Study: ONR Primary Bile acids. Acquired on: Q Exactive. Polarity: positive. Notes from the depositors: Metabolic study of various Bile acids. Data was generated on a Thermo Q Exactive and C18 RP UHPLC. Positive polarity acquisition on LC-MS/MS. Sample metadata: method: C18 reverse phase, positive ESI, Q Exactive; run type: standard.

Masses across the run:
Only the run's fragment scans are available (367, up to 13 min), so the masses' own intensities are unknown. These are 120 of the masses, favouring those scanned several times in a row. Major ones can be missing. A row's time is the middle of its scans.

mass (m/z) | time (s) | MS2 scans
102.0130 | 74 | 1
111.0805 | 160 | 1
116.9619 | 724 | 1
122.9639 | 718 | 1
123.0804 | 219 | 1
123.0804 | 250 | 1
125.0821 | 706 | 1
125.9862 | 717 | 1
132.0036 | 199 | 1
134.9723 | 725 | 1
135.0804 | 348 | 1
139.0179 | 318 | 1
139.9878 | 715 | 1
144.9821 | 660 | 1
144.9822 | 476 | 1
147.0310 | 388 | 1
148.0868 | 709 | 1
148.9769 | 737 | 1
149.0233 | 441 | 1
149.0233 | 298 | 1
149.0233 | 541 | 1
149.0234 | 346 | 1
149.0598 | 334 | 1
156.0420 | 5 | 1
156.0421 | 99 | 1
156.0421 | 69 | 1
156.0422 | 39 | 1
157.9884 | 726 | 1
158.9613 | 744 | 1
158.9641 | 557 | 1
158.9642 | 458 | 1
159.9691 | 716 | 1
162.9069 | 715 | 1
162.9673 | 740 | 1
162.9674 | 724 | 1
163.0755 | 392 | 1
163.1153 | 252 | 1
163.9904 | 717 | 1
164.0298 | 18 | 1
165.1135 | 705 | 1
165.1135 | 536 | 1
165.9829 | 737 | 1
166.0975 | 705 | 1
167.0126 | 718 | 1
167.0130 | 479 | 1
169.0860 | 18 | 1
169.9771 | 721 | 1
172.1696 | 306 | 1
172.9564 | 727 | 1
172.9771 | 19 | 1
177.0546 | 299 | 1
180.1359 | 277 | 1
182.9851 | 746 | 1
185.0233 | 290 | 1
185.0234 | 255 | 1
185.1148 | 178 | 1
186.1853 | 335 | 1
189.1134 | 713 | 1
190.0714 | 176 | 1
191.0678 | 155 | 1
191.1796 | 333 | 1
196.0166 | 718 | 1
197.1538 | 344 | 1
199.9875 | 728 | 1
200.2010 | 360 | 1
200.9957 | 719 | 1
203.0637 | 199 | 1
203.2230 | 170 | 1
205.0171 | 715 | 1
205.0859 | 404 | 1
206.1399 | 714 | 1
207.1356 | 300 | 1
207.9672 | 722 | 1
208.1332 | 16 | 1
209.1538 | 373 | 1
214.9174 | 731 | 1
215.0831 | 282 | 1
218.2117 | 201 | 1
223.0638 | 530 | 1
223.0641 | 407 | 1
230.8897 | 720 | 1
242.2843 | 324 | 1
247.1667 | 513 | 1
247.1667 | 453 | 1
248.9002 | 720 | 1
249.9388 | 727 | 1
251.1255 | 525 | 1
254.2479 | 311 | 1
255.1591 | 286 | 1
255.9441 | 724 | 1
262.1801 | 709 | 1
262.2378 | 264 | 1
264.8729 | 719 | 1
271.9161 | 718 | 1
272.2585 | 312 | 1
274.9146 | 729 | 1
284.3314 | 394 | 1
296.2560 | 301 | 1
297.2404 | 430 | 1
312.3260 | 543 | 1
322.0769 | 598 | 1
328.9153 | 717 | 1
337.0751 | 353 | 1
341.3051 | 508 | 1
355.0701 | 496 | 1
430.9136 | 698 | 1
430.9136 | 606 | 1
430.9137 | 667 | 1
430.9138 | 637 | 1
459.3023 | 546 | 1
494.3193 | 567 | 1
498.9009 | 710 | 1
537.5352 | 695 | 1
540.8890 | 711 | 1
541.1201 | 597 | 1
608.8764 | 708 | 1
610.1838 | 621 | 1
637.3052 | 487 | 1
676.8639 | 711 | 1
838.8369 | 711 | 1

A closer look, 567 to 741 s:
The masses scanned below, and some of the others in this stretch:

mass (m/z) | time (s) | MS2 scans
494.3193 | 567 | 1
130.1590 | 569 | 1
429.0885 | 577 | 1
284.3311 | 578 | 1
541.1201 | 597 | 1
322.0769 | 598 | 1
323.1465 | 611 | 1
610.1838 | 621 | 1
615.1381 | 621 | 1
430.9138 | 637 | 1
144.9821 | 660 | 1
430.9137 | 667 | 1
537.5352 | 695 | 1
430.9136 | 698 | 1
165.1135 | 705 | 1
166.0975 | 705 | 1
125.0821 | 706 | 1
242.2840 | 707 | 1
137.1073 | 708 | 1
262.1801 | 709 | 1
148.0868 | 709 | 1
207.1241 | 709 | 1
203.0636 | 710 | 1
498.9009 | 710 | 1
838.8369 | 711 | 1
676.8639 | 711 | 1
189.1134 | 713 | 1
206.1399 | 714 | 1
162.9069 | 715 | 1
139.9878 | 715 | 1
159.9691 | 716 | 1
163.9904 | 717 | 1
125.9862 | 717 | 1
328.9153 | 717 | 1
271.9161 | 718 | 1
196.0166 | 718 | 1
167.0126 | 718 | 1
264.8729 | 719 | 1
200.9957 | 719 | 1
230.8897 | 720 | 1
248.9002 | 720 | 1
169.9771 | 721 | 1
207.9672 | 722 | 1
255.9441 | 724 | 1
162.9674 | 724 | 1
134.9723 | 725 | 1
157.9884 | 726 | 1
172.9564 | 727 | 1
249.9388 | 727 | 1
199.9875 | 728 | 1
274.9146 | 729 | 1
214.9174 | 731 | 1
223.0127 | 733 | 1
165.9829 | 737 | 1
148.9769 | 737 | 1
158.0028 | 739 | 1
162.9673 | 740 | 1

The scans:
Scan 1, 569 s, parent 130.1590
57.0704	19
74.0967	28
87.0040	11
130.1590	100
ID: Ion formula C8H20N+; adduct and structure open. Likely class: Organonitrogen compounds.
Peak formulas, by exact mass: m/z 57.0704 C4H9+ loss of C4H11N | m/z 74.0967 C4H12N+ loss of C4H8 | m/z 130.1590 C8H20N+ (precursor)

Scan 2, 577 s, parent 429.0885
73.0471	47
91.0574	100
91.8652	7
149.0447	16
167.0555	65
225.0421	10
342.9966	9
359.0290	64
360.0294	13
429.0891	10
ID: Reads as siloxane background ion.

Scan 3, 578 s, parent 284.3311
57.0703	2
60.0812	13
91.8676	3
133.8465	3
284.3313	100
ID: Ion formula C19H42N+; adduct and structure open.
Peak formulas, by exact mass: m/z 57.0703 C4H9+ | m/z 60.0812 C3H10N+ | m/z 284.3313 C19H42N+ (precursor)

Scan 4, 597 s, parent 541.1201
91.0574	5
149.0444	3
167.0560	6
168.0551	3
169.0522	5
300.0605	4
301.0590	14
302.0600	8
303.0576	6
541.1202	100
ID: No annotation.

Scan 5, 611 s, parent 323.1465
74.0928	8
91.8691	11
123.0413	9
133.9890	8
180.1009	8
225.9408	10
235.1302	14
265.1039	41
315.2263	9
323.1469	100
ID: Tentative composition C15H24NaO6+.
Peak formulas, by exact mass: m/z 123.0413 C5H8NaO2+ | m/z 235.1302 C12H20NaO3+ loss of C3H4O3 | m/z 265.1039 C12H18NaO5+ loss of C3H6O | m/z 323.1469 C15H24NaO6+ (precursor)

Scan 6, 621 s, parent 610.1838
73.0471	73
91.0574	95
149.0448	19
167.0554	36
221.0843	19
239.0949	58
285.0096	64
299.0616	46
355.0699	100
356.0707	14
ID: Reads as siloxane background ion.

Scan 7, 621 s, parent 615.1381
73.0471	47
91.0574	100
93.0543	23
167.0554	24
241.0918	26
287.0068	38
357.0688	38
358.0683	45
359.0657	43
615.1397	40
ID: No confident match or formula.

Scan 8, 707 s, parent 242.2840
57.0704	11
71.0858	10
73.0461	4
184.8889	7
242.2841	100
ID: Ion formula C16H36N+; adduct and structure open.
Peak formulas, by exact mass: m/z 57.0704 C4H9+ | m/z 71.0858 C5H11+ | m/z 242.2841 C16H36N+ (precursor)

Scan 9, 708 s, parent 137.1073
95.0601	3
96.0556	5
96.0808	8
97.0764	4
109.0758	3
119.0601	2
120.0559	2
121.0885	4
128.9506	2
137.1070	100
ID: Ion formula C8H13N2+; adduct and structure open.
Peak formulas, by exact mass: m/z 95.0601 C5H7N2+ loss of C3H6 | m/z 96.0808 C6H10N+ loss of C2H3N | m/z 97.0764 C5H9N2+ loss of C3H4 | m/z 109.0758 C6H9N2+ loss of C2H4 | m/z 121.0885 C8H11N+• | m/z 137.1070 C8H13N2+ (precursor)

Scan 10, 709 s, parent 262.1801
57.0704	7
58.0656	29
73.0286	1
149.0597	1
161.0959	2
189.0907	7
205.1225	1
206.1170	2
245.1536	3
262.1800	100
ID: Ion formula C16H24NO2+; adduct and structure open.
Peak formulas, by exact mass: m/z 57.0704 C4H9+ | m/z 58.0656 C3H8N+ | m/z 73.0286 C3H5O2+ | m/z 149.0597 C9H9O2+ | m/z 161.0959 C11H13O+ | m/z 189.0907 C12H13O2+ loss of C4H11N | m/z 205.1225 C13H17O2+ loss of C3H7N | m/z 206.1170 C12H16NO2+ loss of C4H8 | m/z 245.1536 C16H21O2+ loss of NH3 | m/z 262.1800 C16H24NO2+ (precursor)

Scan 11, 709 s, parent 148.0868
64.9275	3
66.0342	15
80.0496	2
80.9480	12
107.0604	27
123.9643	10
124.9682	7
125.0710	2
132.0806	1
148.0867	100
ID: Ion formula C8H10N3+; adduct and structure open.
Peak formulas, by exact mass: m/z 66.0342 C4H4N+ loss of C4H6N2 | m/z 80.0496 C5H6N+ loss of C3H4N2 | m/z 107.0604 C6H7N2+ loss of C2H3N | m/z 148.0867 C8H10N3+ (precursor)

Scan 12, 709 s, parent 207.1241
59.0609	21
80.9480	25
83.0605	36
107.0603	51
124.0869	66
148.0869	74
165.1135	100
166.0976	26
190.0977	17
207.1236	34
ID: Ion formula C10H15N4O+; adduct and structure open.
Peak formulas, by exact mass: m/z 59.0609 C2H7N2+ | m/z 83.0605 C4H7N2+ | m/z 107.0603 C6H7N2+ | m/z 124.0869 C6H10N3+ loss of C4H5NO | m/z 148.0869 C8H10N3+ loss of C2H5NO | m/z 165.1135 C8H13N4+ loss of C2H2O | m/z 166.0976 C8H12N3O+ loss of C2H3N | m/z 190.0977 C10H12N3O+ loss of NH3 | m/z 207.1236 C10H15N4O+ (precursor)

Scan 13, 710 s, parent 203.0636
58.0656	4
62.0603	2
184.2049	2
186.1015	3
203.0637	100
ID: Tentative composition C11H11N2S+.

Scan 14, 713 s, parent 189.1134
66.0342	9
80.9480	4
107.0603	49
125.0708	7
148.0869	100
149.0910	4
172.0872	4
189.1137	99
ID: Ion formula C10H13N4+; adduct and structure open.
Peak formulas, by exact mass: m/z 66.0342 C4H4N+ | m/z 107.0603 C6H7N2+ loss of C4H6N2 | m/z 148.0869 C8H10N3+ loss of C2H3N | m/z 172.0872 C10H10N3+ loss of NH3 | m/z 189.1137 C10H13N4+ (precursor)

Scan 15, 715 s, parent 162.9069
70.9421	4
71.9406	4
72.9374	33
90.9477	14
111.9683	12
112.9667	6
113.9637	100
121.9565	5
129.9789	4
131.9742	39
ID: Reads as inorganic or metal-containing ion.

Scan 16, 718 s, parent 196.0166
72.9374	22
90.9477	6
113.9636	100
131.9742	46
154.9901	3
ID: Reads as inorganic or metal-containing ion.

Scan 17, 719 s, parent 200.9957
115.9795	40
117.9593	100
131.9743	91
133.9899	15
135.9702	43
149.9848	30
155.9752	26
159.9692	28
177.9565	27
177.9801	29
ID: Reads as inorganic or metal-containing ion.

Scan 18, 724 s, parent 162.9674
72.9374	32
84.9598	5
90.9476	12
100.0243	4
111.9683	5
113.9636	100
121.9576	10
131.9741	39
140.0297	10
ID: Reads as inorganic or metal-containing ion.

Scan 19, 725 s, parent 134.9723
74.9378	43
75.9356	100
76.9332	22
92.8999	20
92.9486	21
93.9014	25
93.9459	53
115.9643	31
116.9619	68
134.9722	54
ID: Reads as inorganic or metal-containing ion.

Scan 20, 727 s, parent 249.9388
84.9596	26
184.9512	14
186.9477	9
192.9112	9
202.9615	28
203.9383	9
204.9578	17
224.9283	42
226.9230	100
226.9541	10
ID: Reads as inorganic or metal-containing ion.

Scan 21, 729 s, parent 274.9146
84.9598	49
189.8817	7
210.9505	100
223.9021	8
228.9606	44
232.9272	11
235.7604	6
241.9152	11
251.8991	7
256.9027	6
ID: Reads as inorganic or metal-containing ion.

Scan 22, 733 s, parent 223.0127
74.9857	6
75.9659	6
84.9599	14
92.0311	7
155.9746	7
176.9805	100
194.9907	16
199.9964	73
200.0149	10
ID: Reads as metal adduct ion.

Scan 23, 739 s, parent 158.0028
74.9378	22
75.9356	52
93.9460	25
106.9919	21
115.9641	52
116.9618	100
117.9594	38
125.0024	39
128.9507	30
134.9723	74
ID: Reads as inorganic or metal-containing ion.

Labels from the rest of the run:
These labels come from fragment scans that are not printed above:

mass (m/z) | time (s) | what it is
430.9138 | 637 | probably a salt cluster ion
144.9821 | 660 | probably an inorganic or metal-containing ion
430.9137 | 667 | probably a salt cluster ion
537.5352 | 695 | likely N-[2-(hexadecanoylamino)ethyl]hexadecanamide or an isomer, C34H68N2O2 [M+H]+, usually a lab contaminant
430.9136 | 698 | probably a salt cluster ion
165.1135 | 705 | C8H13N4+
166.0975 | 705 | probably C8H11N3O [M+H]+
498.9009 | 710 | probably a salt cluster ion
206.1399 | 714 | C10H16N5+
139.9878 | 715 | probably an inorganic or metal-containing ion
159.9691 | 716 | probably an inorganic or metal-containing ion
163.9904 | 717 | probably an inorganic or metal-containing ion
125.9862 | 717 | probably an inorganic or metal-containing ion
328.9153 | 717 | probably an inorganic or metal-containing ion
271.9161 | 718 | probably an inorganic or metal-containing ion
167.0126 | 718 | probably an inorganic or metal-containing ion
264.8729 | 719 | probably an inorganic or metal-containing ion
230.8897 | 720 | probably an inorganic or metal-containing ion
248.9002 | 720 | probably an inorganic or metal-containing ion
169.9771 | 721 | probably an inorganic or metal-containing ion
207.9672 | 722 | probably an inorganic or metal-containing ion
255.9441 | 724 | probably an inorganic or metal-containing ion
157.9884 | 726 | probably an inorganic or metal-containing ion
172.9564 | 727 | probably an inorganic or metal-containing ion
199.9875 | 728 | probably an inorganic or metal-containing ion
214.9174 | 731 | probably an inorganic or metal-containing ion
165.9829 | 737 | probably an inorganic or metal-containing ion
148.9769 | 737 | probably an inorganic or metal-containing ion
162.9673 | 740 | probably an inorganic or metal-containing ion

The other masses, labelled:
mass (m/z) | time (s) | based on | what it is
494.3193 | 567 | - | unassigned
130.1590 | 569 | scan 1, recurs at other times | C8H20N+ (perhaps background, or a peak's tail)
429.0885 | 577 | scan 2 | probably a siloxane background ion
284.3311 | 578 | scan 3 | C19H42N+
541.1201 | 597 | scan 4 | unassigned
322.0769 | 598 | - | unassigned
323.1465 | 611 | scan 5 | tentatively C15H24NaO6+
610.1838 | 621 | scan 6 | probably a siloxane background ion
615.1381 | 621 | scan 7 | unassigned
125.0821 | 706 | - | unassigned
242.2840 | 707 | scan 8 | C16H36N+
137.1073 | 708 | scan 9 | C8H13N2+
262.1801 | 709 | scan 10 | C16H24NO2+
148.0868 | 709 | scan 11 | C8H10N3+
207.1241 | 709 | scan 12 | C10H15N4O+
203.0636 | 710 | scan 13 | tentatively C11H11N2S+
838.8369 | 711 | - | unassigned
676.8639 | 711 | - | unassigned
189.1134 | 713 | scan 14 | C10H13N4+
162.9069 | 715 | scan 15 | probably an inorganic or metal-containing ion
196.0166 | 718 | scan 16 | probably an inorganic or metal-containing ion
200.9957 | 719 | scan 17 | probably an inorganic or metal-containing ion
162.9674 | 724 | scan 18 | probably an inorganic or metal-containing ion
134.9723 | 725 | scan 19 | probably an inorganic or metal-containing ion
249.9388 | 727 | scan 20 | probably an inorganic or metal-containing ion
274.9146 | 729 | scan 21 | probably an inorganic or metal-containing ion
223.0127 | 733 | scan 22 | probably a metal adduct ion
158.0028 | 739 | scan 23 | probably an inorganic or metal-containing ion